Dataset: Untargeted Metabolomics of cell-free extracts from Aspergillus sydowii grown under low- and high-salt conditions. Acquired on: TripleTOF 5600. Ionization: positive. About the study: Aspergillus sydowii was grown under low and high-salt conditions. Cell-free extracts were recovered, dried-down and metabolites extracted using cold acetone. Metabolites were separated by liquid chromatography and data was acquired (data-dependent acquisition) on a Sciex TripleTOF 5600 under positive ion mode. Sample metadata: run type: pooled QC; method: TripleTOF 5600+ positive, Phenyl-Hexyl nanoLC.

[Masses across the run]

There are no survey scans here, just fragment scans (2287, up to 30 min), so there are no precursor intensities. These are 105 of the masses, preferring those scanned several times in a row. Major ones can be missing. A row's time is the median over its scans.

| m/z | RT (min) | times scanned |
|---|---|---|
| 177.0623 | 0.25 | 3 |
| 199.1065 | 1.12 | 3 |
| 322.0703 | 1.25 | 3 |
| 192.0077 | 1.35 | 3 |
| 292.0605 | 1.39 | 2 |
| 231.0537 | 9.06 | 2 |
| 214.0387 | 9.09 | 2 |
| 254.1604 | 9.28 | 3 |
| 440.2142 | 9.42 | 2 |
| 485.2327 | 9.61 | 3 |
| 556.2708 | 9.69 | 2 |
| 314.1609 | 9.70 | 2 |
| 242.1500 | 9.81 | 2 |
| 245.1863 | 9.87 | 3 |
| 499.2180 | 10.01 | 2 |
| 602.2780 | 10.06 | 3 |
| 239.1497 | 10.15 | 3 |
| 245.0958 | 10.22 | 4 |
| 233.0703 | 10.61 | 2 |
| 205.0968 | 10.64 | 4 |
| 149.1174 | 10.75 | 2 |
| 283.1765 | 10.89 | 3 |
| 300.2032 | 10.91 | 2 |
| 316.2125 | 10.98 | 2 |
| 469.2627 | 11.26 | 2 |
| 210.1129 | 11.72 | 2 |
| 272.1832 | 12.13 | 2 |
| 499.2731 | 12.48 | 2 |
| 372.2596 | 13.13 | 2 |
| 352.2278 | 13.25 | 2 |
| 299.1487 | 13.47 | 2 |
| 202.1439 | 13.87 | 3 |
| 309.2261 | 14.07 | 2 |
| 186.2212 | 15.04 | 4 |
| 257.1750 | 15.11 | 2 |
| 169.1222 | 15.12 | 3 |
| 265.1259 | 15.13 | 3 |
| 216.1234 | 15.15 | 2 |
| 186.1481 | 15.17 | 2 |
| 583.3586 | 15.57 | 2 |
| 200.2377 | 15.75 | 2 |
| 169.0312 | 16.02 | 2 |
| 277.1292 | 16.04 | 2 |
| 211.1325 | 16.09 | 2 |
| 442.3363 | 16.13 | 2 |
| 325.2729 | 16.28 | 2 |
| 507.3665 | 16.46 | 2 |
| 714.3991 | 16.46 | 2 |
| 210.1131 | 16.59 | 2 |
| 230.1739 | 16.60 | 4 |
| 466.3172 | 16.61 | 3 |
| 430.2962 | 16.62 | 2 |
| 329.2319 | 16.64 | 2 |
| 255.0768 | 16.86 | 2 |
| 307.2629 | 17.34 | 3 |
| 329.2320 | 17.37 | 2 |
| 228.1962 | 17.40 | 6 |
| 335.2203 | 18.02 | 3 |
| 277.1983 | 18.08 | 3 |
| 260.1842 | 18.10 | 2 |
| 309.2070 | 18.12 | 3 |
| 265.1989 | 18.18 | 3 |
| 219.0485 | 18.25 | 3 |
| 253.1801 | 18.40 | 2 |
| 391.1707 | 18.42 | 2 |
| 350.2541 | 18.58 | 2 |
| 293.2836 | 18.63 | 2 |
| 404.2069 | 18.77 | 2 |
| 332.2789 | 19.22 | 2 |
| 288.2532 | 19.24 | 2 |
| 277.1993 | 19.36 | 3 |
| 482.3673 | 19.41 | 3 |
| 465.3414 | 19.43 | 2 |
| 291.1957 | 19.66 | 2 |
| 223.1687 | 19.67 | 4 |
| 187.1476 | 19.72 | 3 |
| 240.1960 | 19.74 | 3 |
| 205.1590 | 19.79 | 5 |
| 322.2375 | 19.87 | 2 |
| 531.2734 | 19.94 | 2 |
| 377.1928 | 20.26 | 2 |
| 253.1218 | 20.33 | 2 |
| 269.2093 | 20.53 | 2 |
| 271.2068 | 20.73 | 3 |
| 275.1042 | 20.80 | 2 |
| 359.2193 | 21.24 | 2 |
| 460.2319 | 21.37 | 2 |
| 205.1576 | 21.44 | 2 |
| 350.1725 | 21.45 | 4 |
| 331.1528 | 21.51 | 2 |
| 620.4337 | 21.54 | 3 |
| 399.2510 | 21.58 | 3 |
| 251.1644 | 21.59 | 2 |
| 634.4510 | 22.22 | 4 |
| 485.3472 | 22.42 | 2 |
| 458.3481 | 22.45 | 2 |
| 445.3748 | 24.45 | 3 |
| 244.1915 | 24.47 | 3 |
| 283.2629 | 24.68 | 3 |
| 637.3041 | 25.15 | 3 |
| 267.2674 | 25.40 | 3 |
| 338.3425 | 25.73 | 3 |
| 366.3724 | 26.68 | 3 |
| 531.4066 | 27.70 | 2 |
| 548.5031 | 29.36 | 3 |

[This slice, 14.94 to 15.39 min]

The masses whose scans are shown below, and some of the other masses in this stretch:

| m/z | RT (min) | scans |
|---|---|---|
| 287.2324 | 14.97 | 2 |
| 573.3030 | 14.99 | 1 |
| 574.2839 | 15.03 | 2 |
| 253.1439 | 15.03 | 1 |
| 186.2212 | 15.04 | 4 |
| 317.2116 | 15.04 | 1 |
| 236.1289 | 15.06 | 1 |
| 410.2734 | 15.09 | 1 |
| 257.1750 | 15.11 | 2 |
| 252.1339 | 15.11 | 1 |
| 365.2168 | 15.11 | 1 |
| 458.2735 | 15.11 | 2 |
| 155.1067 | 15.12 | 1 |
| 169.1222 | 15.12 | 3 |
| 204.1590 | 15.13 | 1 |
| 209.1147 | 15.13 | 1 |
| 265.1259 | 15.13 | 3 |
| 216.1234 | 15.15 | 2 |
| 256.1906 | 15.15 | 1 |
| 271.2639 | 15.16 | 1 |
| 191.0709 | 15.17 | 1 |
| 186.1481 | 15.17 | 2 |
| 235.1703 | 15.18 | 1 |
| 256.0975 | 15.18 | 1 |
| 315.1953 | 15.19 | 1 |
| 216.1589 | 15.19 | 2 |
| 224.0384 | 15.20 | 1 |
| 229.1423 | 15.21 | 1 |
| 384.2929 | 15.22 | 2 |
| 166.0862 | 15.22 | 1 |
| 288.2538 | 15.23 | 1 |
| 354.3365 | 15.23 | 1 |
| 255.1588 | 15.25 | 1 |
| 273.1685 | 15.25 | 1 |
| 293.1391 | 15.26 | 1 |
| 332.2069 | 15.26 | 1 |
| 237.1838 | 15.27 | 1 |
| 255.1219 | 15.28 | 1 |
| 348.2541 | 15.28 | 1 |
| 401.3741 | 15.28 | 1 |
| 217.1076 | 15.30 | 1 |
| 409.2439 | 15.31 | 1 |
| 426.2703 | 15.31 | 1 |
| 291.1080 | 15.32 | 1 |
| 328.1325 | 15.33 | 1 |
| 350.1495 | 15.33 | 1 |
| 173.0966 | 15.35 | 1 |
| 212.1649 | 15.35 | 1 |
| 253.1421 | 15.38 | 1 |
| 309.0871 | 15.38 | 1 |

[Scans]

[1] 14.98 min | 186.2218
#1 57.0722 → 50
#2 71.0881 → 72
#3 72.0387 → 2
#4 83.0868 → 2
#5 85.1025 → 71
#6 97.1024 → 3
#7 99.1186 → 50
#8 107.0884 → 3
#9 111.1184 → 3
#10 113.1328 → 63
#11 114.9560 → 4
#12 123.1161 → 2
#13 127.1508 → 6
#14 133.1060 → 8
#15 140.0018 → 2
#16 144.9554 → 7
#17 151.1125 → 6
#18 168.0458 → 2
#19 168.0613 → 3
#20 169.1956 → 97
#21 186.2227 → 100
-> Ion formula C12H28N+; adduct and structure open.
Fragment ions:
m/z 186.2227 precursor
m/z 169.1956 C12H25+ (NH3 lost)
m/z 113.1328 C8H17+ (C4H11N lost)
m/z 99.1186 C7H15+ (C5H13N lost)
m/z 85.1025 C6H13+

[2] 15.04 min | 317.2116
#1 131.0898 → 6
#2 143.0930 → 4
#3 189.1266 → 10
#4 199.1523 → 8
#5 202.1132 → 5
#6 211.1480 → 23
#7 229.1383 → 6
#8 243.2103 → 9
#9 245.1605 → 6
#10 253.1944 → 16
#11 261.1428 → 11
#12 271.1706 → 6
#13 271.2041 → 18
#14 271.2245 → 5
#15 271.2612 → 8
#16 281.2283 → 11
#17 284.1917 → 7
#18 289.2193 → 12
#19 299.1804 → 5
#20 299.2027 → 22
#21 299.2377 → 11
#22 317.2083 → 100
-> Mass differences fit H2O to 299.2027, CO to 289.2193, CH2O2 + H2O to 253.1944, C2H2O3 to 243.2103. Formula candidates: C20H29O3+ 0.91. Assuming C20H29O3+: fragment formulas: 299.2027 C20H27O2+, 289.2193 C19H29O2+, 271.2041 C19H27O+, 271.1706 C18H23O2+, 253.1944 C19H25+, 243.2103 C18H27+, 211.1480 C16H19+, 189.1266 C13H17O+. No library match.

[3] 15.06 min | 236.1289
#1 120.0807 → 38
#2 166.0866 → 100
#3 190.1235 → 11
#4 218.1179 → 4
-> Best ion formula, uncertain: C13H18NO3+. Likely class: Carboxylic acids and derivatives.
Fragment ions:
m/z 190.1235 C12H16NO+ (CH2O2 lost)
m/z 166.0866 C9H12NO2+ (C4H6O lost)
m/z 120.0807 C8H10N+

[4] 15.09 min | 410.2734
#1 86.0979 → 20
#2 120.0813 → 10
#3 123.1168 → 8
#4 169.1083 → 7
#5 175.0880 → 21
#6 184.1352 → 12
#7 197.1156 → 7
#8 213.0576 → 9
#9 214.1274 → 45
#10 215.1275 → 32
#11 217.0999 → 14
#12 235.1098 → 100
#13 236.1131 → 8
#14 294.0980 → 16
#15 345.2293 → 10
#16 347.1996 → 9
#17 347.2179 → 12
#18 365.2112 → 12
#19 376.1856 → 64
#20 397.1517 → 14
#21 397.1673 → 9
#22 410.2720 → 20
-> Fragments with one fitting formula: 120.0813 C8H10N+, 86.0979 C5H12N+. Formula: undetermined. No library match.

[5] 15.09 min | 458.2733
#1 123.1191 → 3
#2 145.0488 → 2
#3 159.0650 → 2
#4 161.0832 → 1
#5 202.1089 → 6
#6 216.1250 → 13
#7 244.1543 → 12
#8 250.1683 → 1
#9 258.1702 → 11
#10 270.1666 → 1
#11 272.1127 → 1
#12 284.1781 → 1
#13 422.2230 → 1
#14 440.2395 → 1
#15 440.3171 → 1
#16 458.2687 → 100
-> Formula candidates: C23H40NO8+ 0.28. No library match.

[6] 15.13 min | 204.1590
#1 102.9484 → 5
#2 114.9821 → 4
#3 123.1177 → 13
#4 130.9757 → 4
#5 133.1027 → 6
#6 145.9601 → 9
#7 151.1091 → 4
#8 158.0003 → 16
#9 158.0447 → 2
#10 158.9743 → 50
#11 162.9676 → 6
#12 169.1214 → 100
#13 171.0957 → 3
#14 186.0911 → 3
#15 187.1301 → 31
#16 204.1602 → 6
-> Best ion formula, uncertain: C10H22NO3+.
Fragment ions:
m/z 204.1602 precursor
m/z 169.1214 C10H17O2+ (H2O + NH3 lost)
m/z 133.1027 C10H13+
m/z 123.1177 C9H15+

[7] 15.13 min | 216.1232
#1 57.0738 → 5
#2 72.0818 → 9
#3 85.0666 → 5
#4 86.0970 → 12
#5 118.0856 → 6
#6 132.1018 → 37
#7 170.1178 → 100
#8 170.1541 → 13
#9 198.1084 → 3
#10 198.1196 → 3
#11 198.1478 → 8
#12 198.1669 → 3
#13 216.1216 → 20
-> Likely formula C10H17NO4 ([M+H]+, ion C10H18NO4+). Likely class: Carboxylic acids and derivatives.
Fragment ions:
m/z 216.1216 precursor
m/z 170.1178 C9H16NO2+ (CH2O2 lost)
m/z 132.1018 C6H14NO2+ (C4H4O2 lost)
m/z 118.0856 C5H12NO2+ (C5H6O2 lost)
m/z 86.0970 C5H12N+
m/z 85.0666 C5H9O+
m/z 72.0818 C4H10N+

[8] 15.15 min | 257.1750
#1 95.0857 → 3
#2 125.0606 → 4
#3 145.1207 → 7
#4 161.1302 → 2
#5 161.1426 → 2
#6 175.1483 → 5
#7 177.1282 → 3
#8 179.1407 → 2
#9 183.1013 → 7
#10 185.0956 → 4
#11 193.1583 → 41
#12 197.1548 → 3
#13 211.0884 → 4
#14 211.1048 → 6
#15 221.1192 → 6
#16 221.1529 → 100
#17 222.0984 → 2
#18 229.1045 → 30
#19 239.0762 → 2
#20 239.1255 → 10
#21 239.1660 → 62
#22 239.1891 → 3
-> Likely formula C14H24O4 ([M+H]+, ion C14H25O4+).
Fragment ions:
m/z 239.1660 C14H23O3+ (H2O lost)
m/z 221.1529 C14H21O2+ (2 H2O lost)
m/z 193.1583 C13H21O+ (CH2O2 + H2O lost)
m/z 183.1013 C10H15O3+ (C4H10O lost)
m/z 175.1483 C13H19+

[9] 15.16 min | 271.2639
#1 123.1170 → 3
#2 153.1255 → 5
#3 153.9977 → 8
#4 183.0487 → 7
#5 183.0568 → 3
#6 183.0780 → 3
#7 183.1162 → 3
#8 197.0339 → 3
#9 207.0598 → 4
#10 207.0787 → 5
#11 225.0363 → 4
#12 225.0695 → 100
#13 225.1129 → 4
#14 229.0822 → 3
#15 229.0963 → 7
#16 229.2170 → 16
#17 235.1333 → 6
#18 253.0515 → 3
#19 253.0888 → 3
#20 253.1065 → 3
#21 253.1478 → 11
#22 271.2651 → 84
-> Best ion formula, uncertain: C17H35O2+.

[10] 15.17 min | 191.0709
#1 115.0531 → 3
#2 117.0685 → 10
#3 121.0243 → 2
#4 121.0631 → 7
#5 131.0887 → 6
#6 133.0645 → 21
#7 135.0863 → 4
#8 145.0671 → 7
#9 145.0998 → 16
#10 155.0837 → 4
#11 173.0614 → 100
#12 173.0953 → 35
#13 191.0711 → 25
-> Best ion formula, uncertain: C11H11O3+. Another ion of the same compound would help confirm this.
Fragment ions:
m/z 191.0711 precursor
m/z 173.0614 C11H9O2+ (H2O lost)
m/z 133.0645 C9H9O+ (C2H2O2 lost)

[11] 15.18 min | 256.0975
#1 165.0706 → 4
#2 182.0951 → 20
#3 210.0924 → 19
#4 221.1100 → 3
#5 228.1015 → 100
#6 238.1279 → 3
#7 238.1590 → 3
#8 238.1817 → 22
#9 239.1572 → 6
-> Likely formula C15H13NO3 ([M+H]+, ion C15H14NO3+).
Fragment ions:
m/z 228.1015 C14H14NO2+ (CO lost)
m/z 210.0924 C14H12NO+ (CH2O2 lost)
m/z 165.0706 C13H9+ (C2H5NO3 lost)

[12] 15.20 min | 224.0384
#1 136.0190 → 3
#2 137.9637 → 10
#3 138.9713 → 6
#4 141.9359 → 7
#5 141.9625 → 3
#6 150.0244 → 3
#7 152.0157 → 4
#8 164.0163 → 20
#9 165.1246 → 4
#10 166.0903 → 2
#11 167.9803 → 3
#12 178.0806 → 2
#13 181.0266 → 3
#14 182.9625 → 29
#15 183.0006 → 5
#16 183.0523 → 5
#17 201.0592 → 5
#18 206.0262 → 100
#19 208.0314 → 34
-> Likely formula C10H9NO3S ([M+H]+, ion C10H10NO3S+).
Chance of each structure for C10H9NO3S [M+H]+:
O=C(O)CCn1c(=O)sc2ccccc21, p=0.45
2-(3-oxo-4H-1,4-benzothiazin-2-yl)acetic acid, O=C(O)CC1Sc2ccccc2NC1=O, p=0.17
3-(2-Thioxo-benzooxazol-3-yl)-propionic acid, O=C(O)CCn1c(=S)oc2ccccc21, p=0.05
3-(3-oxo-2,1-benzothiazol-1-yl)propanoic acid, O=C(O)CCn1sc(=O)c2ccccc21, p=0.03
none of these, p=0.30
Fragment ions:
m/z 206.0262 C10H8NO2S+ (H2O lost)
m/z 164.0163 C8H6NOS+ (C2H4O2 lost)

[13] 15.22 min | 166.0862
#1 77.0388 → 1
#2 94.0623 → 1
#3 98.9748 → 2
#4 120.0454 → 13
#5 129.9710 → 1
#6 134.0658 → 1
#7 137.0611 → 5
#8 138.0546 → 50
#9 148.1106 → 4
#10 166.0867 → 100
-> [M+H]+ of C9H11NO2; best candidate, uncertain: benzocaine, CCOC(=O)c1ccc(N)cc1.
Chance of each structure for C9H11NO2 [M+H]+:
benzocaine, CCOC(=O)c1ccc(N)cc1, p=0.65
Ethyl 3-aminobenzoate, CCOC(=O)c1cccc(N)c1, p=0.10
none of these, p=0.25
Fragment ions:
m/z 166.0867 precursor
m/z 138.0546 C7H8NO2+ (C2H4 lost)
m/z 137.0611 C8H9O2+ (CH3N lost)
m/z 120.0454 C7H6NO+ (C2H6O lost)

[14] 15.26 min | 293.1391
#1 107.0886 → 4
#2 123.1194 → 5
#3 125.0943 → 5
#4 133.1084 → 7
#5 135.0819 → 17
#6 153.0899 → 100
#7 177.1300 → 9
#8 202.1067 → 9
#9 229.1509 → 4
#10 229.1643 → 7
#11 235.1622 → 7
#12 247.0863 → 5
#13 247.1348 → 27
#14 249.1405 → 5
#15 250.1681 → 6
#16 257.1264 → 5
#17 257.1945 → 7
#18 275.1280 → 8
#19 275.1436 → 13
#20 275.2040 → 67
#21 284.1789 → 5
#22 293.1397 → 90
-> Likely formula C16H20O5 ([M+H]+, ion C16H21O5+).

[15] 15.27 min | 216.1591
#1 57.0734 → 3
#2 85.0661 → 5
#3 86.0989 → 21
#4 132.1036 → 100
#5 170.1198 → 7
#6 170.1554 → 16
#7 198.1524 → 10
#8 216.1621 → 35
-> Likely formula C11H21NO3 ([M+H]+, ion C11H22NO3+). Likely class: Carboxylic acids and derivatives.
Chance of each structure for C11H21NO3 [M+H]+:
4-methyl-2-(3-methylbutanoylamino)pentanoic acid, CC(C)CC(=O)NC(CC(C)C)C(=O)O (in silico), p=0.05
4-methyl-2-(2-methylbutanoylamino)pentanoic acid, CCC(C)C(=O)NC(CC(C)C)C(=O)O, p=0.05
none of these, p=0.90
Fragment ions:
m/z 216.1621 precursor
m/z 170.1554 C10H20NO+ (CH2O2 lost)
m/z 170.1198 C9H16NO2+ (C2H6O lost)
m/z 132.1036 C6H14NO2+ (C5H8O lost)
m/z 85.0661 C5H9O+

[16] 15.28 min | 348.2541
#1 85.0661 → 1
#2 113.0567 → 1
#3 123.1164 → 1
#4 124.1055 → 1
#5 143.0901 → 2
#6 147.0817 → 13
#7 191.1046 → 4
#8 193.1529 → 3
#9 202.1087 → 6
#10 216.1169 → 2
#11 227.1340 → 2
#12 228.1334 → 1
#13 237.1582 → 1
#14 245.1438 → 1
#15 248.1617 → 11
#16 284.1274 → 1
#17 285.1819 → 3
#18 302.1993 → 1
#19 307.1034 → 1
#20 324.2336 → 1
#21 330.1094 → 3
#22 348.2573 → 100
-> Best ion formula, uncertain: C21H34NO3+.

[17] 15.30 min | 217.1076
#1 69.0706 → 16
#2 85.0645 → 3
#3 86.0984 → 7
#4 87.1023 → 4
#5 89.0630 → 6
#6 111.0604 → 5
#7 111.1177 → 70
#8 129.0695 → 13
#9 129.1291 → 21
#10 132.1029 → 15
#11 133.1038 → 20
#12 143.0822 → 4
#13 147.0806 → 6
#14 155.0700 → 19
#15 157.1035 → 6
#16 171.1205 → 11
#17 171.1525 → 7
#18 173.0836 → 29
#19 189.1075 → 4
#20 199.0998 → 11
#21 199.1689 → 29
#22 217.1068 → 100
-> Best ion formula, uncertain: C10H17O5+. This spectrum alone may not be enough to confirm it.

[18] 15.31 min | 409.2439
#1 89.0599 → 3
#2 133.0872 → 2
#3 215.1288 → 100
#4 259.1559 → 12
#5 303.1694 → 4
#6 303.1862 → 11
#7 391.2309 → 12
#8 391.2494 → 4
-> Likely formula C19H36O9 ([M+H]+, ion C19H37O9+).
Chance of each structure for C19H36O9 [M+H]+:
O=C(O)CCCCCCCC(=O)OCCOCCOCCOCCOCCO (in silico), p=0.20
none of these, p=0.80
Fragment ions:
m/z 391.2309 C19H35O8+ (H2O lost)
m/z 259.1559 C13H23O5+
m/z 215.1288 C11H19O4+

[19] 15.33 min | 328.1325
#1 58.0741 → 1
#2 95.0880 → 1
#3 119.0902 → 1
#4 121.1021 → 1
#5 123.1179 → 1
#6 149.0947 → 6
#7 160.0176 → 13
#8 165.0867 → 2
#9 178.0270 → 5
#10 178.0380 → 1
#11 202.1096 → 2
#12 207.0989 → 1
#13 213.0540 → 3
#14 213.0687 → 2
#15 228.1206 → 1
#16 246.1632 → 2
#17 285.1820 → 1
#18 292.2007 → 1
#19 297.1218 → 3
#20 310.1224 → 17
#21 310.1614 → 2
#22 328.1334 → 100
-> Mass differences fit H2O to 310.1224. Fragments with one fitting formula: 123.1179 C9H15+, 121.1021 C9H13+. Formula candidates: C14H22N3O4S+ 0.26; C17H18N3O4+ 0.11. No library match.

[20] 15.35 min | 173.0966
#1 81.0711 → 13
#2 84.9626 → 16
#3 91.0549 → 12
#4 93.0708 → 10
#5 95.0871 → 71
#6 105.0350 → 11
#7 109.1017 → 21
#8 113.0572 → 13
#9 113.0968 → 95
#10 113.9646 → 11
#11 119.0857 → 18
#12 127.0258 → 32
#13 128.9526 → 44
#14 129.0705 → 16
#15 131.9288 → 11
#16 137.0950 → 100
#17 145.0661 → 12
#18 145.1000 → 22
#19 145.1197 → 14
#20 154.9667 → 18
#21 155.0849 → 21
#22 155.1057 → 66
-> Mass differences fit C2H4 to 145.0661, C5H8 to 105.0350. Fragments with one fitting formula: 129.0705 C10H9+, 109.1017 C8H13+, 95.0871 C7H11+, 93.0708 C7H9+, 91.0549 C7H7+, 81.0711 C6H9+. Formula: undetermined. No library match.

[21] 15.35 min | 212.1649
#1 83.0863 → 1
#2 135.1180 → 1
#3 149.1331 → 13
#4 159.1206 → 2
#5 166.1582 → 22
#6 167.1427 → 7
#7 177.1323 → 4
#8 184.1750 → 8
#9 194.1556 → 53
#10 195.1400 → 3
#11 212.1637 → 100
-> Ion formula C12H22NO2+; adduct and structure open.
Fragment ions:
m/z 212.1637 precursor
m/z 195.1400 C12H19O2+ (NH3 lost)
m/z 194.1556 C12H20NO+ (H2O lost)
m/z 167.1427 C11H19O+ (CH3NO lost)
m/z 166.1582 C11H20N+ (CH2O2 lost)
m/z 149.1331 C11H17+ (CH5NO2 lost)

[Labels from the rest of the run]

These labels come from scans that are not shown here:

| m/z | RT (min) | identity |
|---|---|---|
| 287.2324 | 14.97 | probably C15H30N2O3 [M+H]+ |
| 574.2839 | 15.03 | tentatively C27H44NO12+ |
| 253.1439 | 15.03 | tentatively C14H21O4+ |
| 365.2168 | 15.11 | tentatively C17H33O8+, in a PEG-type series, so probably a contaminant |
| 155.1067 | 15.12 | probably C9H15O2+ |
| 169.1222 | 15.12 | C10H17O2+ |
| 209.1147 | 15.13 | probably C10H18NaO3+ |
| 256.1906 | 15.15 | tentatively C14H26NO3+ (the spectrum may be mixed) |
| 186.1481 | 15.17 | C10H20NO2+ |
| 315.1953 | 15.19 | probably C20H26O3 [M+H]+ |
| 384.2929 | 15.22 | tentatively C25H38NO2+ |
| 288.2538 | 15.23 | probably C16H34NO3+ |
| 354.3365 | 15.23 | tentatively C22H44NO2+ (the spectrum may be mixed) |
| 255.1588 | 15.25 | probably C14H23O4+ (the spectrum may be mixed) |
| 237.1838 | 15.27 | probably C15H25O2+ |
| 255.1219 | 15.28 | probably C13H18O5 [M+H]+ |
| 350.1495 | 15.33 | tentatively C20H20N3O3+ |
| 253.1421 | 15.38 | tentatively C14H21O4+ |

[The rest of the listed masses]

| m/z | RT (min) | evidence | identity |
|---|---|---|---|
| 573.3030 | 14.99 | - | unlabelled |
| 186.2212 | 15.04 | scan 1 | C12H28N+ |
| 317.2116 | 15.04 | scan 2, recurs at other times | unlabelled (perhaps background, or a peak's tail) |
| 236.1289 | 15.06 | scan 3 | tentatively C13H18NO3+ |
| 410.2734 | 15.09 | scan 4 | unlabelled |
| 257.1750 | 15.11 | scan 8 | probably C14H24O4 [M+H]+ |
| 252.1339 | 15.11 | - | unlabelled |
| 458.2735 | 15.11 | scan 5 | unlabelled |
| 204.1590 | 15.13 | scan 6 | tentatively C10H22NO3+ |
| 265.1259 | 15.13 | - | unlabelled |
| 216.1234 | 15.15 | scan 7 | probably C10H17NO4 [M+H]+ |
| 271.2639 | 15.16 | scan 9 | tentatively C17H35O2+ |
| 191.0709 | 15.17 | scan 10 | tentatively C11H11O3+ |
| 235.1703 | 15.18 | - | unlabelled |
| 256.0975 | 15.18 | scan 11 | probably C15H13NO3 [M+H]+ |
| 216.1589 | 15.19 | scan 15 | probably C11H21NO3 [M+H]+ |
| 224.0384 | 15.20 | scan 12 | probably C10H9NO3S [M+H]+ |
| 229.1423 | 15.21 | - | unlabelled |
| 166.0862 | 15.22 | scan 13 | tentatively benzocaine, C9H11NO2 [M+H]+ |
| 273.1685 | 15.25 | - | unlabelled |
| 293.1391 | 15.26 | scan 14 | probably C16H20O5 [M+H]+ |
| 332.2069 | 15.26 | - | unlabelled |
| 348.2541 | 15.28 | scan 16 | tentatively C21H34NO3+ |
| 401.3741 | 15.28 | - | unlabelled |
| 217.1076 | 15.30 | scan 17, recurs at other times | tentatively C10H17O5+ (perhaps background, or a peak's tail) |
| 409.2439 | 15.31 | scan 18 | probably C19H36O9 [M+H]+, in a PEG-type series, so probably a contaminant |
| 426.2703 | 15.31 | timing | probably [M+NH4]+ of the molecule that gives 409.2439 (C19H36O9), in a PEG-type series, so probably a contaminant |
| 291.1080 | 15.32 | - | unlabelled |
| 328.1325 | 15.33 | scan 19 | unlabelled |
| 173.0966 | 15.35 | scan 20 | unlabelled |
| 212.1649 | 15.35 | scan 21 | C12H22NO2+ |
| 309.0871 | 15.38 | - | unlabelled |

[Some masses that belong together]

- At 15.31 min, 2 masses probably come from one molecule, C19H36O9, in a PEG-type series, so probably a contaminant: 409.2439 [M+H]+ and 426.2703 [M+NH4]+.